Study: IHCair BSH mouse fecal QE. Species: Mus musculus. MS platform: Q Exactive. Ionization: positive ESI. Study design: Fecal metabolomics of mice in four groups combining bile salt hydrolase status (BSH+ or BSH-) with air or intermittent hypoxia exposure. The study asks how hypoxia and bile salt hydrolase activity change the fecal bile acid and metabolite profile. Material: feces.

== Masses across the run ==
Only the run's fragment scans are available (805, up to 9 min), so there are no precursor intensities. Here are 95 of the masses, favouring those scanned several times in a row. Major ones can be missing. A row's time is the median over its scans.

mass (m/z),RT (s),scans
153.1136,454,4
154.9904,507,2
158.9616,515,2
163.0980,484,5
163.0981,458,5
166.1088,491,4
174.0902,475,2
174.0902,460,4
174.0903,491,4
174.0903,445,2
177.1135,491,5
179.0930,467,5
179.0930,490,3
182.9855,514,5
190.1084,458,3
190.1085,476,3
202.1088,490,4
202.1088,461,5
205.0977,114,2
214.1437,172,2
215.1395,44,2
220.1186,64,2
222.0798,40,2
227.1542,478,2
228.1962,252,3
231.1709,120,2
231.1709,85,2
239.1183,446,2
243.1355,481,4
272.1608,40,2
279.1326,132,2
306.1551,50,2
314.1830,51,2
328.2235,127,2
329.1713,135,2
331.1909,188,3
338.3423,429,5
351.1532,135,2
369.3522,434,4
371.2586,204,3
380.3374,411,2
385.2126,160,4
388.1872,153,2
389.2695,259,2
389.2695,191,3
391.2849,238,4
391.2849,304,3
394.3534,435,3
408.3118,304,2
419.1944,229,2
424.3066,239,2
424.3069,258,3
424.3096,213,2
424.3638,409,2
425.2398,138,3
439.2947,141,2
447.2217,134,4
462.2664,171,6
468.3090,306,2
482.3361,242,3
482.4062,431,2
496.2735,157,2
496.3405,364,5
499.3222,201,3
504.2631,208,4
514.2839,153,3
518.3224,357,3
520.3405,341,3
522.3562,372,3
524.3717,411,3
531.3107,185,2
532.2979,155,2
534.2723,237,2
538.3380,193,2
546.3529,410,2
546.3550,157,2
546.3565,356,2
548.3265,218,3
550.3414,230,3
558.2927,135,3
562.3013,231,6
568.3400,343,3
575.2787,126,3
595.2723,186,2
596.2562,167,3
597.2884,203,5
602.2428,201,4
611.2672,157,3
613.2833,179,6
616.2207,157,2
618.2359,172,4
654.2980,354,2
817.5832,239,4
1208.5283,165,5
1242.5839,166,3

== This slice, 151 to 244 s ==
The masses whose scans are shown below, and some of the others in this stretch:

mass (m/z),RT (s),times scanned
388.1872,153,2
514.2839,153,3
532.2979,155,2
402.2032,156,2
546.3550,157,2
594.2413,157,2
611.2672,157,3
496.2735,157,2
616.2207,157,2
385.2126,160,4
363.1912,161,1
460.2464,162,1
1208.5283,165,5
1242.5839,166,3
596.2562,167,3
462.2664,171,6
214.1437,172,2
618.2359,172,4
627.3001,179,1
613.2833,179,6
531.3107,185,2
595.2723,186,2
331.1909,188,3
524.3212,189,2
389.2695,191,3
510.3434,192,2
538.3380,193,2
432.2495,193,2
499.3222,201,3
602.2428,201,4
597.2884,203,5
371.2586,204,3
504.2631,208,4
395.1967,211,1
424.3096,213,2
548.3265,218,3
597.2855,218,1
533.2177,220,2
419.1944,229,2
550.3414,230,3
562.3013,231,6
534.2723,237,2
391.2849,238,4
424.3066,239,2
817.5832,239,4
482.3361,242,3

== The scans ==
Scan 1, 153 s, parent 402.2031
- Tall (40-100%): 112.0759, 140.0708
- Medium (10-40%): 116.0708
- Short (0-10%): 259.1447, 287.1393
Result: Likely formula C21H27N3O5 ([M+H]+, ion C21H28N3O5+). Estimated probability 1.00.
Ranked candidates for C21H27N3O5 [M+H]+: 20% CC(=O)N1CCCC1C(=O)NC(Cc1ccccc1)C(=O)N1CCCC1C(=O)O (in silico); 80% not listed
Annotated peaks: 112.0759: C6H10NO+; 116.0708: C5H10NO2+; 140.0708: C7H10NO2+; 259.1447: C15H19N2O2+; 287.1393: C16H19N2O3+

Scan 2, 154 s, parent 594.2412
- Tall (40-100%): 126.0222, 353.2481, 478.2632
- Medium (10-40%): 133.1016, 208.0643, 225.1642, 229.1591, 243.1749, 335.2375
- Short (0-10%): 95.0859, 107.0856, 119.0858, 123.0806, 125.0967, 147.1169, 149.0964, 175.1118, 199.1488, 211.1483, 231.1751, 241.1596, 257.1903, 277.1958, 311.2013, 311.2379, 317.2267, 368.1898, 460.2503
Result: Likely formula C26H43NO10S2 ([M+H]+, ion C26H44NO10S2+). Estimated probability 0.90. Likely class: Steroids and steroid derivatives.
Ranked candidates for C26H43NO10S2 [M+H]+: 8% CC(CCC(=O)NCCS(=O)(=O)O)C1CCC2C3C(OS(=O)(=O)O)CC4CC(=O)CCC4(C)C3CC(O)C12C (in silico); 7% CC(CCC(=O)NCCS(=O)(=O)O)C1CCC2C3C(O)C=C4CC(OS(=O)(=O)O)CCC4(C)C3CC(O)C12C; 6% CC(CCC(=O)NCCS(=O)(=O)O)C1CCC2C3C(O)CC4CC(=O)CCC4(C)C3CC(OS(=O)(=O)O)C12C (in silico); 79% not listed
Annotated peaks: 119.0858: C9H11+; 123.0806: C8H11O+; 126.0222: C2H8NO3S+; 133.1016: C10H13+; 149.0964: C10H13O+; 175.1118: C12H15O+; 208.0643: C7H14NO4S+; 211.1483: C16H19+; 225.1642: C17H21+; 229.1591: C16H21O+; 243.1749: C17H23O+; 317.2267: C24H29+; 335.2375: C24H31O+; 353.2481: C24H33O2+; 368.1898: C19H30NO4S+

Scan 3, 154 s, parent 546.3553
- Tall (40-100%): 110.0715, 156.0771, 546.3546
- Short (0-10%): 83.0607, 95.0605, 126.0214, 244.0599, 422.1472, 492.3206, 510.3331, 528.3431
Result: Likely formula C30H47N3O6 ([M+H]+, ion C30H48N3O6+). Estimated probability 1.00.
Ranked candidates for C30H47N3O6 [M+H]+: 14% His-CA, CC(CCC(=O)NC(Cc1cnc[nH]1)C(=O)O)C1CCC2C3C(O)CC4CC(O)CCC4(C)C3CC(O)C12C; 8% His-bMCA, CC(CCC(=O)NC(Cc1cnc[nH]1)C(=O)O)C1CCC2C3C(O)C(O)C4CC(O)CCC4(C)C3CCC12C (in silico); 78% not listed
Annotated peaks: 110.0715: C5H8N3+; 156.0771: C6H10N3O2+; 510.3331: C30H44N3O4+; 528.3431: C30H46N3O5+; 546.3546: C30H48N3O6+ (precursor)

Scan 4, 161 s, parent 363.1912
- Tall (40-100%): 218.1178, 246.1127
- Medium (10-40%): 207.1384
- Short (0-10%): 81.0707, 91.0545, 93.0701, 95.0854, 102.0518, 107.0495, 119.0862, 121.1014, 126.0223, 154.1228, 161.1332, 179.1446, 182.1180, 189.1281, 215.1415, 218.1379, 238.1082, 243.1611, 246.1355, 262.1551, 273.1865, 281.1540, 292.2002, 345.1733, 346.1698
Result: By mass alone: 161.1332 C12H17+, 154.1228 C9H16NO+. No formula scored well. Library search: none.

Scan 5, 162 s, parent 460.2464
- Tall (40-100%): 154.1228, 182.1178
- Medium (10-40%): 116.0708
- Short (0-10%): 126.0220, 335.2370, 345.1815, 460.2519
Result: By mass alone: 154.1228 C9H16NO+, 116.0708 C5H10NO2+. No formula scored well. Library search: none.

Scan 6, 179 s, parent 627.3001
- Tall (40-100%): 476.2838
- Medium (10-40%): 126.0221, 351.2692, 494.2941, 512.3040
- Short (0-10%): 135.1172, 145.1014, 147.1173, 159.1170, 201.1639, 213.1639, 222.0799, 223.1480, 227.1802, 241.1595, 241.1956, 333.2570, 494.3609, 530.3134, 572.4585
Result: Likely formula C27H47NO10S2 ([M+NH4]+, ion C27H51N2O10S2+).

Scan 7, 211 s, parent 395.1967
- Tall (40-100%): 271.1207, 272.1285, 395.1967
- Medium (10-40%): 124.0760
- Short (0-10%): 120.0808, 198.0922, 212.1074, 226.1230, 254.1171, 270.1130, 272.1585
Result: Ion formula probably C23H27N2O4+. Estimated probability 0.81.
Annotated peaks: 120.0808: C8H10N+; 124.0760: C7H10NO+; 198.0922: C13H12NO+; 212.1074: C14H14NO+; 226.1230: C15H16NO+; 270.1130: C16H16NO3+; 271.1207: C16H17NO3+•; 272.1285: C16H18NO3+; 395.1967: C23H27N2O4+ (precursor)

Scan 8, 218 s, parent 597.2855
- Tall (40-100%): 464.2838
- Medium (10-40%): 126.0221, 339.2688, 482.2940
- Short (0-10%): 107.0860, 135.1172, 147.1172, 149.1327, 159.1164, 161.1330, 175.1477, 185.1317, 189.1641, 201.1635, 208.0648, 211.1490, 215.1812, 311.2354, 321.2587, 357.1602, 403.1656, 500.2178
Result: The ion is C26H49N2O9S2+.

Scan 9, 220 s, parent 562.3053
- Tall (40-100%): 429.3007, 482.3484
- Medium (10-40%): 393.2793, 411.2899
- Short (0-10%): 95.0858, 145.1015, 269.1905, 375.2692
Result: Ion formula probably C27H48NO9S+.

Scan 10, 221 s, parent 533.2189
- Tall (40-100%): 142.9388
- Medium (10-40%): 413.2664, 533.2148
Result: Ion formula probably C26H42ClO5S2+. A better scan would help confirm this. Estimated probability 0.69.
Annotated peaks: 142.9388: C2H4ClOS2+; 533.2148: C26H42ClO5S2+ (precursor)

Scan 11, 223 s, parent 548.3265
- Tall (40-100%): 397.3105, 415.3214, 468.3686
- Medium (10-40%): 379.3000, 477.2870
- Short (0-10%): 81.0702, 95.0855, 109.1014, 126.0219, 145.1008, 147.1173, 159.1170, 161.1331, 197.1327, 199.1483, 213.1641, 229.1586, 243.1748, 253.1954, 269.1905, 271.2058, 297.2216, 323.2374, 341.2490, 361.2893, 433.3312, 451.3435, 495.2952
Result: The ion is C27H50NO8S+.

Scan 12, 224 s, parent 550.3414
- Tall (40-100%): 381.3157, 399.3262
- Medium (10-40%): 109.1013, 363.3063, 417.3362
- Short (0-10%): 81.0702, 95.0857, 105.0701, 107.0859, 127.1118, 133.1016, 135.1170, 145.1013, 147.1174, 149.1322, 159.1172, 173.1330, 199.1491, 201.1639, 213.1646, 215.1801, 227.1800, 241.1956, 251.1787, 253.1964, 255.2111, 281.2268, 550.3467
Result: Likely formula C27H48O8S ([M+NH4]+, ion C27H52NO8S+).

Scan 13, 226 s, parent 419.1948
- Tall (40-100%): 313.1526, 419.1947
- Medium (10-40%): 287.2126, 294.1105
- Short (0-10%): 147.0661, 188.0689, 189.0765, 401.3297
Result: Ion formula probably C23H28N2NaO4+. Estimated probability 0.64.
Annotated peaks: 188.0689: C9H11NNaO2+; 294.1105: C16H17NNaO3+; 313.1526: C16H22N2NaO3+; 419.1947: C23H28N2NaO4+ (precursor)

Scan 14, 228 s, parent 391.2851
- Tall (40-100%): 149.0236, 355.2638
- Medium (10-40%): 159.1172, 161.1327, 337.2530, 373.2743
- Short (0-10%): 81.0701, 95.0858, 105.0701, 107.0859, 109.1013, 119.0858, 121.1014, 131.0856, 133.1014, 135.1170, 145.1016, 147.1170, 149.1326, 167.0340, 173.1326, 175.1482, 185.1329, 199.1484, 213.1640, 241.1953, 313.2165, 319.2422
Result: [M+H]+ of C24H38O4; probably 12-Ketolithocholic acid, CC(CCC(=O)O)C1CCC2C3CCC4CC(O)CCC4(C)C3CC(=O)C12C or a near isomer. Estimated probability 0.74.
Ranked candidates for C24H38O4 [M+H]+: 28% 12-Ketolithocholic acid, CC(CCC(=O)O)C1CCC2C3CCC4CC(O)CCC4(C)C3CC(=O)C12C; 12% 3beta-Hydroxy-11-oxo-5beta-cholan-24-oic Acid, CC(CCC(=O)O)C1CCC2C3CCC4CC(O)CCC4(C)C3C(=O)CC12C; 6% 3alpha,7beta-Dihydroxy-5beta-chol-22-en-24-oic Acid, CC(C=CC(=O)O)C1CCC2C3C(O)CC4CC(O)CCC4(C)C3CCC12C; 5% 7beta-Hydroxy-12-oxo-5beta-cholan-24-oic Acid, CC(CCC(=O)O)C1CCC2C3C(O)CC4CCCCC4(C)C3CC(=O)C12C; 49% not listed
Annotated peaks: 81.0701: C6H9+; 95.0858: C7H11+; 105.0701: C8H9+; 107.0859: C8H11+; 109.1013: C8H13+; 119.0858: C9H11+; 121.1014: C9H13+; 131.0856: C10H11+; 133.1014: C10H13+; 135.1170: C10H15+; 145.1016: C11H13+; 147.1170: C11H15+; 149.0236: C8H5O3+; 149.1326: C11H17+; 159.1172: C12H15+; 161.1327: C12H17+; 167.0340: C8H7O4+; 173.1326: C13H17+; 175.1482: C13H19+; 185.1329: C14H17+; 199.1484: C15H19+; 213.1640: C16H21+; 241.1953: C18H25+; 313.2165: C21H29O2+; 319.2422: C24H31+; 337.2530: C24H33O+; 355.2638: C24H35O2+; 373.2743: C24H37O3+

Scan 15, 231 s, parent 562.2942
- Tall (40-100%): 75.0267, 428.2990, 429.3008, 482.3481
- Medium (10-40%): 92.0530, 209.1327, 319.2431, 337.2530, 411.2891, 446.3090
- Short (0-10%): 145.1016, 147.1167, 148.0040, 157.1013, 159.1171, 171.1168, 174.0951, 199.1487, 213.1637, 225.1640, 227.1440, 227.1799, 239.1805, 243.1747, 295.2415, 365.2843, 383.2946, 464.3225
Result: By mass alone: 171.1168 C13H15+, 159.1171 C12H15+. No formula scored well. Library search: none.

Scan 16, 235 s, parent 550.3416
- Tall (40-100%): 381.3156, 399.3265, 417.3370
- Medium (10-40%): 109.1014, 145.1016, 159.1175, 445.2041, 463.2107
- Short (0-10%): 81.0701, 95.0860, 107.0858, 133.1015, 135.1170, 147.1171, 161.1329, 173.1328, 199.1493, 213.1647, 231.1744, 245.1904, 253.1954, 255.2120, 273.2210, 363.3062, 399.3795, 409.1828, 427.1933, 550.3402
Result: Likely formula C27H48O8S ([M+NH4]+, ion C27H52NO8S+).

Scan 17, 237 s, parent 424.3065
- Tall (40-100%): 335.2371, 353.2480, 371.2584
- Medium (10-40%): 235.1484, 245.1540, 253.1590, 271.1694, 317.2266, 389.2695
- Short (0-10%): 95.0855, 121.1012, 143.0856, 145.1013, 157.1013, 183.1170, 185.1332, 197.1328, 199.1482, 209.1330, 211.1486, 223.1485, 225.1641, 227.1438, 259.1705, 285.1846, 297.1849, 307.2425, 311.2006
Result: Tentatively 7-Ketodeoxycholic acid, CC(CCC(=O)O)C1CCC2C3C(=O)CC4CC(O)CCC4(C)C3CC(O)C12C (C24H38O5, [M+NH4]+). Estimated probability 0.66.
Ranked candidates for C24H38O5 [M+NH4]+: 66% 7-Ketodeoxycholic acid, CC(CCC(=O)O)C1CCC2C3C(=O)CC4CC(O)CCC4(C)C3CC(O)C12C; 34% not listed
Annotated peaks: 145.1013: C11H13+; 157.1013: C12H13+; 185.1332: C14H17+; 197.1328: C15H17+; 199.1482: C15H19+; 209.1330: C16H17+; 227.1438: C16H19O+; 311.2006: C21H27O2+; 335.2371: C24H31O+; 353.2480: C24H33O2+; 371.2584: C24H35O3+; 389.2695: C24H37O4+

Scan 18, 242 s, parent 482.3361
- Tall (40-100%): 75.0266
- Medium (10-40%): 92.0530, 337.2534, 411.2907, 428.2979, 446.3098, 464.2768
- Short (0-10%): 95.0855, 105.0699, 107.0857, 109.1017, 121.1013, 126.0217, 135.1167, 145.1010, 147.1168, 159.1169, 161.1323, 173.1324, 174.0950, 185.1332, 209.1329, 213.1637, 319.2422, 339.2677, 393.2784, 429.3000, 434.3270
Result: By mass alone: 161.1323 C12H17+, 159.1169 C12H15+, 147.1168 C11H15+, 135.1167 C10H15+, 121.1013 C9H13+, 95.0855 C7H11+. No formula scored well. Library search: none.

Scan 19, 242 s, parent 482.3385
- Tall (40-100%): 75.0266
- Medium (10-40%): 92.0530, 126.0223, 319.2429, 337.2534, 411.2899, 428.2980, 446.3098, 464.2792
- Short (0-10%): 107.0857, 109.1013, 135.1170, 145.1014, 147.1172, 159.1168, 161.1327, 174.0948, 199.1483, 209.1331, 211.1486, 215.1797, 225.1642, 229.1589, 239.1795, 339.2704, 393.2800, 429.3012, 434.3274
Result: By mass alone: 161.1327 C12H17+, 159.1168 C12H15+, 145.1014 C11H13+, 135.1170 C10H15+, 109.1013 C8H13+, 107.0857 C8H11+. No formula scored well. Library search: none.

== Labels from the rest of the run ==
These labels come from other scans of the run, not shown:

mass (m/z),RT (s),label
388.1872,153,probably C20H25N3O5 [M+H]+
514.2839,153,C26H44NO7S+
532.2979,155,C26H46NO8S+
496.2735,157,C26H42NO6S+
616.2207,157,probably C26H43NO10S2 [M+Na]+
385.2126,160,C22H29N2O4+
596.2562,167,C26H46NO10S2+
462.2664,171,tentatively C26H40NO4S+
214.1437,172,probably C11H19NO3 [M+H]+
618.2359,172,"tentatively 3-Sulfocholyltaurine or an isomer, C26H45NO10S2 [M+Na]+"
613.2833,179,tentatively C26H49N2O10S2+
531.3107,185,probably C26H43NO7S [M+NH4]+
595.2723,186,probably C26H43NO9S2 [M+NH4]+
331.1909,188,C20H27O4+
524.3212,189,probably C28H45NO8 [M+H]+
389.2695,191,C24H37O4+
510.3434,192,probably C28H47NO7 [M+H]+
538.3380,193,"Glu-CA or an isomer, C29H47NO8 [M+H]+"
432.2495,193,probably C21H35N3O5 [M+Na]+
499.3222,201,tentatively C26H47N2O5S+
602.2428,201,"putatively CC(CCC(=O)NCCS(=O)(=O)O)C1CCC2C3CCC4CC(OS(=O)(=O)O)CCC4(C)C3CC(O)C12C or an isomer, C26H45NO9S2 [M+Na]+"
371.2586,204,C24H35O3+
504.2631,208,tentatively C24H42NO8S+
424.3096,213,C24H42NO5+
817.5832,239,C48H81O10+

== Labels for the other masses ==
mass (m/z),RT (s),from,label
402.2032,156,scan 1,probably C21H27N3O5 [M+H]+
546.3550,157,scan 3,probably C30H47N3O6 [M+H]+
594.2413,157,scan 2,probably C26H43NO10S2 [M+H]+
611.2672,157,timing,probably [M+NH4]+ of the molecule that gives 594.2413 (C26H43NO10S2)
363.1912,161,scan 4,unknown
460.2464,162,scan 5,unknown
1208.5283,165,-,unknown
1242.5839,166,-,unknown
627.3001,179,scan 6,probably C27H47NO10S2 [M+NH4]+
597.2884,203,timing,probably [M+NH4]+ of the molecule that gives 602.2428 (C26H45NO9S2)
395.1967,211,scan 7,tentatively C23H27N2O4+
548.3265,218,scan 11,probably C27H50NO8S+
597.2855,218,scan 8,probably C26H49N2O9S2+
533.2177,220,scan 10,tentatively C26H42ClO5S2+
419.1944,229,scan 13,tentatively C23H28N2NaO4+
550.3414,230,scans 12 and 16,probably C27H48O8S [M+NH4]+
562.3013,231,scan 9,tentatively C27H48NO9S+
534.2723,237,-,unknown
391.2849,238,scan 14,"likely 12-Ketolithocholic acid or an isomer, C24H38O4 [M+H]+"
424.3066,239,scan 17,"tentatively 7-Ketodeoxycholic acid, C24H38O5 [M+NH4]+"
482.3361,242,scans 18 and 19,unknown

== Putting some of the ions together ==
- At 157 s, 2 masses probably come from one molecule, C26H43NO10S2: 594.2413 [M+H]+ and 611.2672 [M+NH4]+.
- At 201 s, 2 masses probably come from one molecule, putatively CC(CCC(=O)NCCS(=O)(=O)O)C1CCC2C3CCC4CC(OS(=O)(=O)O)CCC4(C)C3CC(O)C12C or an isomer (C26H45NO9S2): 602.2428 [M+Na]+ and 597.2884 [M+NH4]+.